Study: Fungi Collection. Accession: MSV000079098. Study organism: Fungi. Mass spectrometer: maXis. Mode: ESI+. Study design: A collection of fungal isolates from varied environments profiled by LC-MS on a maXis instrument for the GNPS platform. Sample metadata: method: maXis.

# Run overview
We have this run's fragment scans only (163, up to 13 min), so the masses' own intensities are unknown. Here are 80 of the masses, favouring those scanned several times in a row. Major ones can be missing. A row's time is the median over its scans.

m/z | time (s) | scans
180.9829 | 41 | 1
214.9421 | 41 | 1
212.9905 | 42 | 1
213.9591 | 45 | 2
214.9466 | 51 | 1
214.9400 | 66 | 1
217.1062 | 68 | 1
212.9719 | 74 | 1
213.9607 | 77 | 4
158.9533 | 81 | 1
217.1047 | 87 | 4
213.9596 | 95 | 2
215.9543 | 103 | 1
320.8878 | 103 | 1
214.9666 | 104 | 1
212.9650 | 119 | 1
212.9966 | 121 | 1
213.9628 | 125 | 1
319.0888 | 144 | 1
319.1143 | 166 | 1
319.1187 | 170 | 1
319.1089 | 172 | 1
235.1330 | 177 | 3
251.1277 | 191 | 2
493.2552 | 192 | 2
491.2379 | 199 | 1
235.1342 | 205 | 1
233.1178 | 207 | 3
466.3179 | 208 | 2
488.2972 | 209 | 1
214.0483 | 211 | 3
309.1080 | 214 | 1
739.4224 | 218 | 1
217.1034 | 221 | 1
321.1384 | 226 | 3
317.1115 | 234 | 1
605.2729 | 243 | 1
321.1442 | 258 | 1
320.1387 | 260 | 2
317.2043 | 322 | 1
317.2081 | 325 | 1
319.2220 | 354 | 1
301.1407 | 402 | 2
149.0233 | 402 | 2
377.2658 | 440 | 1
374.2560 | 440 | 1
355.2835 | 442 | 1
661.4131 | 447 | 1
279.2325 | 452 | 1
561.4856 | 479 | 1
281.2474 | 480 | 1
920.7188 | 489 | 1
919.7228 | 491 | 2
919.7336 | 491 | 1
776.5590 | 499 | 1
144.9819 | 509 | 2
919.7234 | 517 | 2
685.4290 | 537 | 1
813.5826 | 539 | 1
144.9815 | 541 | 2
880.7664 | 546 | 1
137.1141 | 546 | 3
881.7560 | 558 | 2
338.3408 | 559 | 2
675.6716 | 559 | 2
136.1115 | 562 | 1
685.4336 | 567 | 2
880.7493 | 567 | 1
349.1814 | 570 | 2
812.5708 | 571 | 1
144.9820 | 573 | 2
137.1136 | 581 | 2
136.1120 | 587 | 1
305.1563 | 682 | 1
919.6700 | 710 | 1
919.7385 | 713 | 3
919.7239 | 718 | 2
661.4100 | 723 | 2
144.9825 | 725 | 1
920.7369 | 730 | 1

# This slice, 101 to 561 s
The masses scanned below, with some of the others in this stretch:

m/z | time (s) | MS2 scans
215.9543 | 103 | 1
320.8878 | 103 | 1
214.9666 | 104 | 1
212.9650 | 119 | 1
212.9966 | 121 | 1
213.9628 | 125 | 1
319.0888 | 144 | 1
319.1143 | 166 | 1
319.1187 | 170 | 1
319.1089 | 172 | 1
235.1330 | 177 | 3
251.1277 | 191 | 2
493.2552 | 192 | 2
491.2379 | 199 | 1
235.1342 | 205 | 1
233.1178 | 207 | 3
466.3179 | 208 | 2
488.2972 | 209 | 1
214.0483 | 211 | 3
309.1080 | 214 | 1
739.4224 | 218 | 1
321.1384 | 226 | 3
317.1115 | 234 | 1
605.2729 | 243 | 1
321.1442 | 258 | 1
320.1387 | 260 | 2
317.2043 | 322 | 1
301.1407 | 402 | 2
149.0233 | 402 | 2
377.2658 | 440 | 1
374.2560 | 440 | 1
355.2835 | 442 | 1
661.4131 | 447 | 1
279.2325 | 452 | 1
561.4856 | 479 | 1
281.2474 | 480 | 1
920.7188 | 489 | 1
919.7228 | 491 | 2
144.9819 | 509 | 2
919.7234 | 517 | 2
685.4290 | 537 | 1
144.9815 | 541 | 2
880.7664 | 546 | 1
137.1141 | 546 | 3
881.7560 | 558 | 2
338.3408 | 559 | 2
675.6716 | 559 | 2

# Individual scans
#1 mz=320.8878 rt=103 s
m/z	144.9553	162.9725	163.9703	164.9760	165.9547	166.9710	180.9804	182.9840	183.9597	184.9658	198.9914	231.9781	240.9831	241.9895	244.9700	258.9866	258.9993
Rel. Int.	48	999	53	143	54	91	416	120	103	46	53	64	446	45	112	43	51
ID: Likely inorganic or metal-containing ion. Estimated probability 0.80.

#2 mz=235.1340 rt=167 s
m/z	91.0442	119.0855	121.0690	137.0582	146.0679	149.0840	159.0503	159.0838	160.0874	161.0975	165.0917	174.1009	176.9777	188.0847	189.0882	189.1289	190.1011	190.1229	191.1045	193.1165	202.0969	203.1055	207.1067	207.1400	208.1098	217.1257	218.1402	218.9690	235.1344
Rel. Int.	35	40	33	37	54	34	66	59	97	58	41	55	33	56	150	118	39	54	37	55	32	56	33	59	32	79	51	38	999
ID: Losses from the precursor: CO to 207.1400, CH2O2 to 189.1289. Best ion formula, uncertain: C14H19O3+.

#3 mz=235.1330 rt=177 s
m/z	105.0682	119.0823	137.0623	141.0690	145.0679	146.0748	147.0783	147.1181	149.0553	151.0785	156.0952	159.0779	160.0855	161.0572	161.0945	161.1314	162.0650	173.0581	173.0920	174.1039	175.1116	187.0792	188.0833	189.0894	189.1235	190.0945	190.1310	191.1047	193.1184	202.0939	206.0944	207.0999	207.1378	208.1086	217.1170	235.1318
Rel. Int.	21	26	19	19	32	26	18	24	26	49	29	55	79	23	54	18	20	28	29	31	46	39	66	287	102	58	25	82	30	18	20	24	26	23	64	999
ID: Losses from the precursor: C2H4O2 to 175.1116. Composition C14H19O3+; not identified further.

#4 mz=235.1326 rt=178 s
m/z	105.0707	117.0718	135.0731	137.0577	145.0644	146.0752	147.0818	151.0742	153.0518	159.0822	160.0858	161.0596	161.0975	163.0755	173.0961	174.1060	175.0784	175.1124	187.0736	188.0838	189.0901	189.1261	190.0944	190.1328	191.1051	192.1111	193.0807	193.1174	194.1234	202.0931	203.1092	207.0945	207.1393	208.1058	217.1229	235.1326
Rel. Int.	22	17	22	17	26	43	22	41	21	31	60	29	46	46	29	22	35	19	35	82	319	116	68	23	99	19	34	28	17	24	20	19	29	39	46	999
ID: Composition C14H19O3+; not identified further. Estimated probability 1.00.

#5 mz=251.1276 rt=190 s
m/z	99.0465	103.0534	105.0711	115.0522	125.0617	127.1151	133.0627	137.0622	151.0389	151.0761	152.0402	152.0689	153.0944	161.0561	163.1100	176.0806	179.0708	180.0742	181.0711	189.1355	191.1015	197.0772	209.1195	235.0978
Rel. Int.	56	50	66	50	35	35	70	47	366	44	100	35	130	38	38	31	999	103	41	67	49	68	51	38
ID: Candidate ion formulas, none certain: C14H19O4+ 0.64. Top candidate: [M+H]+ of C14H18O4.

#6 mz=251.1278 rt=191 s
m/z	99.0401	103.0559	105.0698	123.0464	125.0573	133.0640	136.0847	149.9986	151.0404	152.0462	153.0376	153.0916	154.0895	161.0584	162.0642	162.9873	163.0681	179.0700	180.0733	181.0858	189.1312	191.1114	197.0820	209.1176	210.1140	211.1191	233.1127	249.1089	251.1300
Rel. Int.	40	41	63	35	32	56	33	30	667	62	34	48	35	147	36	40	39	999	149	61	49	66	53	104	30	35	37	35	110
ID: Losses from the precursor: C2H2O to 209.1176. Ion C14H19O4+, likely [M+H]+ of C14H18O4; structure open. Estimated probability 0.82.

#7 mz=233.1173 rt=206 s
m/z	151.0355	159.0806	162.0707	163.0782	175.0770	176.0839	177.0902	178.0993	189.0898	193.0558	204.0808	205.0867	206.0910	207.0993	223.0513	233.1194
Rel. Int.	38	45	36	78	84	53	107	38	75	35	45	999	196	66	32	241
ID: Losses from the precursor: C2H4 to 205.0867. Ion C14H17O3+, likely [M+H]+ of C14H16O3; structure open. Estimated probability 0.76.
Possible structures for C14H16O3 [M+H]+ (probability):
20% Spiciferone A, CCC1(C)C(=O)C=Cc2c1oc(C)c(C)c2=O
3% C=CCc1c(O)c(C(C)=O)cc2c1OCCC2
77% none of these

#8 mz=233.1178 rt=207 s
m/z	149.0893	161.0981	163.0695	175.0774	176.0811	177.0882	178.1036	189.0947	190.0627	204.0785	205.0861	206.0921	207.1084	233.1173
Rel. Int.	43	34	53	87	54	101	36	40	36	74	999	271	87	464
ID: Losses from the precursor: C2H4 to 205.0861. Best ion formula, uncertain: C14H17O3+. Estimated probability 0.54.
Possible structures for C14H16O3 [M+H]+ (probability):
8% Spiciferone A, CCC1(C)C(=O)C=Cc2c1oc(C)c(C)c2=O
4% 7-ethyl-3,4,7-trimethylisochromene-6,8-dione, CCC1(C)C(=O)C=C2C(=COC(C)=C2C)C1=O
88% none of these

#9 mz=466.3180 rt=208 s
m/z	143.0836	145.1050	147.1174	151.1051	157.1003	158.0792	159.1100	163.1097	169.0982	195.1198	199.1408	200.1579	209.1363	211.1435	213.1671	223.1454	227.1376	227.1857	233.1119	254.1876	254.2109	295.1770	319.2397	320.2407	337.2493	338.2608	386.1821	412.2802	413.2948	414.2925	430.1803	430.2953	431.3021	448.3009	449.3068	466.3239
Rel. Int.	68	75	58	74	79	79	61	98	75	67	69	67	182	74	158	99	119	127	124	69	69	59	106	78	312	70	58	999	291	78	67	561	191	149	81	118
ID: Losses from the precursor: 2 H2O to 430.2953. Tentatively glycocholic acid, CC(CCC(=O)NCC(=O)O)C1CCC2C3C(O)CC4CC(O)CCC4(C)C3CC(O)C12C (C26H43NO6, [M+H]+). Estimated probability 0.67. Class: Steroids and steroid derivatives.
Possible structures for C26H43NO6 [M+H]+ (probability):
67% glycocholic acid, CC(CCC(=O)NCC(=O)O)C1CCC2C3C(O)CC4CC(O)CCC4(C)C3CC(O)C12C
33% none of these

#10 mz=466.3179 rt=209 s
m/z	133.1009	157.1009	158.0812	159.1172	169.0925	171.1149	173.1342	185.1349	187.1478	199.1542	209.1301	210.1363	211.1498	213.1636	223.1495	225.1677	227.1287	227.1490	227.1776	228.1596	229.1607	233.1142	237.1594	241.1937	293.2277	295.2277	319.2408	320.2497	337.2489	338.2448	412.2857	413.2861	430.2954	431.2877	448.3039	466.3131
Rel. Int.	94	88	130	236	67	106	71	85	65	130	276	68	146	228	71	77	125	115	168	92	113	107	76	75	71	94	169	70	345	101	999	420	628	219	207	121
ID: Composition C26H44NO6+; not identified further. Estimated probability 1.00. Class: Steroids and steroid derivatives.

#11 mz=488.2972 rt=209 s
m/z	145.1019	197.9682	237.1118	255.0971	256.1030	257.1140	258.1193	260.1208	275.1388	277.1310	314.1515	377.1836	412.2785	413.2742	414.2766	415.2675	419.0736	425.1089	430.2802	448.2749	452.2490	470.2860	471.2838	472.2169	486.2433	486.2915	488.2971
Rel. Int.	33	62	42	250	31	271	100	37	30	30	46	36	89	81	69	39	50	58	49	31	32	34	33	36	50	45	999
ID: Comes out with scan 9, and the two masses fit one molecule, C26H43NO6, as [M+H]+ there and [M+Na]+ here. Losses from the precursor: H2O to 470.2860. [M+Na]+ of C26H43NO6; a weak lead is glycocholic acid, CC(CCC(=O)NCC(=O)O)C1CCC2C3C(O)CC4CC(O)CCC4(C)C3CC(O)C12C or something close to it. Another ion of the same compound would help confirm this. Estimated probability 0.59.

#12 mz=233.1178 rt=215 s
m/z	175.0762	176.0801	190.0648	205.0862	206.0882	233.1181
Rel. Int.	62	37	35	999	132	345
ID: Composition C14H17O3+; not identified further. Estimated probability 0.99.

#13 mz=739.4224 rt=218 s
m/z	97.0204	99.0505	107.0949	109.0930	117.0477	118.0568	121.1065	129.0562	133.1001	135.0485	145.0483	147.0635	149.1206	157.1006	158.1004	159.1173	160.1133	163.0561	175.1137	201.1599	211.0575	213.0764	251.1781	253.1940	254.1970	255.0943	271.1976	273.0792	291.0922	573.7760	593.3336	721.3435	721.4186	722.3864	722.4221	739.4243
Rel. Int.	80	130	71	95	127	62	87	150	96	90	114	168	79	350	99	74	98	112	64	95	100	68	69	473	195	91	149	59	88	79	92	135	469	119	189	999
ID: Best ion formula, uncertain: C39H63O13+. Estimated probability 0.80.

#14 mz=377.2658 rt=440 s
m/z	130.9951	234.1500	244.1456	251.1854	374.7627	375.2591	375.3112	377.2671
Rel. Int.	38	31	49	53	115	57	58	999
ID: Composition C21H38NaO4+; not identified further. Another ion of the same compound would help confirm this.

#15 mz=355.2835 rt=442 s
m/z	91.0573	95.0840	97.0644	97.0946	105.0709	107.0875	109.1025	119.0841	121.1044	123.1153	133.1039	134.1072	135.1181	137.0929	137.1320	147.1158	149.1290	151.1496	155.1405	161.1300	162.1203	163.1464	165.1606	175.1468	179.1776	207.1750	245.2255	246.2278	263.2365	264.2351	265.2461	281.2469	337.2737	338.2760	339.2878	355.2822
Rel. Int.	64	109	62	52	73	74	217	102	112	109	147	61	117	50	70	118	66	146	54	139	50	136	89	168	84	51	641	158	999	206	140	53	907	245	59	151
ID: Ion C21H39O4+, likely [M+H]+ of C21H38O4; structure open. Estimated probability 0.95. Class: Fatty Acyls.

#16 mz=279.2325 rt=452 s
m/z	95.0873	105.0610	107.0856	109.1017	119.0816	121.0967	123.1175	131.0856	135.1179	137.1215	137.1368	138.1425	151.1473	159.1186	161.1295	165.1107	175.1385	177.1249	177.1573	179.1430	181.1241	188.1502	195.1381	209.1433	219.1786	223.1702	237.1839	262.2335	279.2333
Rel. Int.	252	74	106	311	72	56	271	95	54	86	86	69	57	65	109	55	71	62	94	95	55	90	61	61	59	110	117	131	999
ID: Losses from the precursor: C3H6 to 237.1839, C4H8 to 223.1702. Best ion formula, uncertain: C18H31O2+.

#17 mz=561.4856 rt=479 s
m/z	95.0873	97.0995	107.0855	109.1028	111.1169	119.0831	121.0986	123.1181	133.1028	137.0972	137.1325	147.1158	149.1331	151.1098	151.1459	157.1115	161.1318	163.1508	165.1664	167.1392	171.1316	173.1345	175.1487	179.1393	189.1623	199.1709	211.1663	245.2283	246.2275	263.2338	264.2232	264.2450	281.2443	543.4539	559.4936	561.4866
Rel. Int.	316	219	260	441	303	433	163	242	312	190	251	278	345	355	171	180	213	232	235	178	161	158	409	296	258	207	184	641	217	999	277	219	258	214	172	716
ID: Composition C36H65O4+; not identified further. Estimated probability 1.00. Class: Fatty Acyls.

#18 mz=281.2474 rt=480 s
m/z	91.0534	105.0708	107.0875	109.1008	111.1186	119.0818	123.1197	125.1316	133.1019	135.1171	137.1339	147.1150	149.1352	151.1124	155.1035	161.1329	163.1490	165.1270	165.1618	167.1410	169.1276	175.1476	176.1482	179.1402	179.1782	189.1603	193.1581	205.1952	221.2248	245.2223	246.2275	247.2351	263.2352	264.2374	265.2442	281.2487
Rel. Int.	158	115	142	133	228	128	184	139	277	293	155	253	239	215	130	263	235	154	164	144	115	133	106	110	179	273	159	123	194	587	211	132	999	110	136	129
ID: Composition C18H33O2+; not identified further. Estimated probability 1.00.

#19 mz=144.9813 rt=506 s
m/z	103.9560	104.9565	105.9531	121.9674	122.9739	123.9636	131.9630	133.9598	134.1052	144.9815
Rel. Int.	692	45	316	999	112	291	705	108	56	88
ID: Likely inorganic or metal-containing ion. Estimated probability 0.80.

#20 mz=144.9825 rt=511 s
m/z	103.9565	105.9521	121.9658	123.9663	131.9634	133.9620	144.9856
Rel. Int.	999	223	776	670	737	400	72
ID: Likely inorganic or metal-containing ion. Estimated probability 0.80.

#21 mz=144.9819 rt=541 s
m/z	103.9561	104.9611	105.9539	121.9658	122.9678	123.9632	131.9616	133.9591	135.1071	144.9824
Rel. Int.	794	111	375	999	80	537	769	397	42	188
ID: Likely inorganic or metal-containing ion. Estimated probability 0.80.

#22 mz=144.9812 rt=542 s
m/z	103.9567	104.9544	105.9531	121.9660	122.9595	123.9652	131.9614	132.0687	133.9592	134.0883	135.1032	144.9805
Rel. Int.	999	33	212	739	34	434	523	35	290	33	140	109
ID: Likely inorganic or metal-containing ion. Estimated probability 0.80.

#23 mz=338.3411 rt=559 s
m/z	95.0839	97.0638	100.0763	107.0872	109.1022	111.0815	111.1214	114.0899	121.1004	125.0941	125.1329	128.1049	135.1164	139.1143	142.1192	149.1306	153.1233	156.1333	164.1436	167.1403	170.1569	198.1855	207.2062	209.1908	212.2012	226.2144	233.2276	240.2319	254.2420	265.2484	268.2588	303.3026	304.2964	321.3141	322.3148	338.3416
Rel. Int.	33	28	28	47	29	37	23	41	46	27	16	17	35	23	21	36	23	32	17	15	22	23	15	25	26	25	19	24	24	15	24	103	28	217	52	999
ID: Lipid FA 22:1 amide (C22H43NO, [M+H]+); chains and positions are not fixed. Estimated probability 0.95.

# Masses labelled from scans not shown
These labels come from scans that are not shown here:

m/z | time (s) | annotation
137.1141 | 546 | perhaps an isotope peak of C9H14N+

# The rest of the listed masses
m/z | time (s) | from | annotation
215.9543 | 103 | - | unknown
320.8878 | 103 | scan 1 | probably an inorganic or metal-containing ion
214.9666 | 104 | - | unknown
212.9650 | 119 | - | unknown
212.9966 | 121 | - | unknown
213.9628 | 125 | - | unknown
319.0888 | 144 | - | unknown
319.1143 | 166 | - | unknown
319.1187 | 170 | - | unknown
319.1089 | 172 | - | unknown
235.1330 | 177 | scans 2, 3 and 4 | tentatively C14H19O3+
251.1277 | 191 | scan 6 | probably C14H18O4 [M+H]+
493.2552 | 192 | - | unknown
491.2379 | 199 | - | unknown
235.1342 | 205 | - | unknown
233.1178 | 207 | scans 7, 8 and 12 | probably C14H16O3 [M+H]+
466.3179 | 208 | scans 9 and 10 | tentatively glycocholic acid, C26H43NO6 [M+H]+
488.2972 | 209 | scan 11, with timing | probably [M+Na]+ of the molecule that gives 466.3179 (tentatively glycocholic acid)
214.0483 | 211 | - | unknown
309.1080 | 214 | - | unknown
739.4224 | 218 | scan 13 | tentatively C39H63O13+
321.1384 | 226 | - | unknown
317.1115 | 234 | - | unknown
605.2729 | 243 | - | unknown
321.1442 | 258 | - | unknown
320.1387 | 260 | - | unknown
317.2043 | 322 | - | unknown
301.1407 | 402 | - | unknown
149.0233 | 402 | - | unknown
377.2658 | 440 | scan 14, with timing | probably [M+Na]+ of the molecule that gives 355.2835 (C21H38O4)
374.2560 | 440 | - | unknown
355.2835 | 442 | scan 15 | probably C21H38O4 [M+H]+
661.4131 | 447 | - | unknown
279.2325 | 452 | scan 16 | tentatively C18H31O2+
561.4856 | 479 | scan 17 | C36H65O4+
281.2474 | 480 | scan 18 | C18H33O2+
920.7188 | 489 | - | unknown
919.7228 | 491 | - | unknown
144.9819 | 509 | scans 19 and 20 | probably an inorganic or metal-containing ion
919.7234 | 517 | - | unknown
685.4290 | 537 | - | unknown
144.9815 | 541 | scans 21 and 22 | probably an inorganic or metal-containing ion
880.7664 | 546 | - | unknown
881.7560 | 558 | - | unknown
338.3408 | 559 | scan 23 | FA 22:1 amide, C22H43NO [M+H]+, usually a lab contaminant
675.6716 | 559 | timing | probably [2M+H]+ of the molecule that gives 338.3408 (FA 22:1 amide), usually a lab contaminant

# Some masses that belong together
- At 208 s, 2 masses probably come from one molecule, tentatively glycocholic acid (C26H43NO6): 466.3179 [M+H]+ and 488.2972 [M+Na]+.
- At 442 s, 2 masses probably come from one molecule, C21H38O4: 355.2835 [M+H]+ and 377.2658 [M+Na]+.
- At 559 s, 2 masses probably come from one molecule, FA 22:1 amide (C22H43NO), usually a lab contaminant: 338.3408 [M+H]+ and 675.6716 [2M+H]+.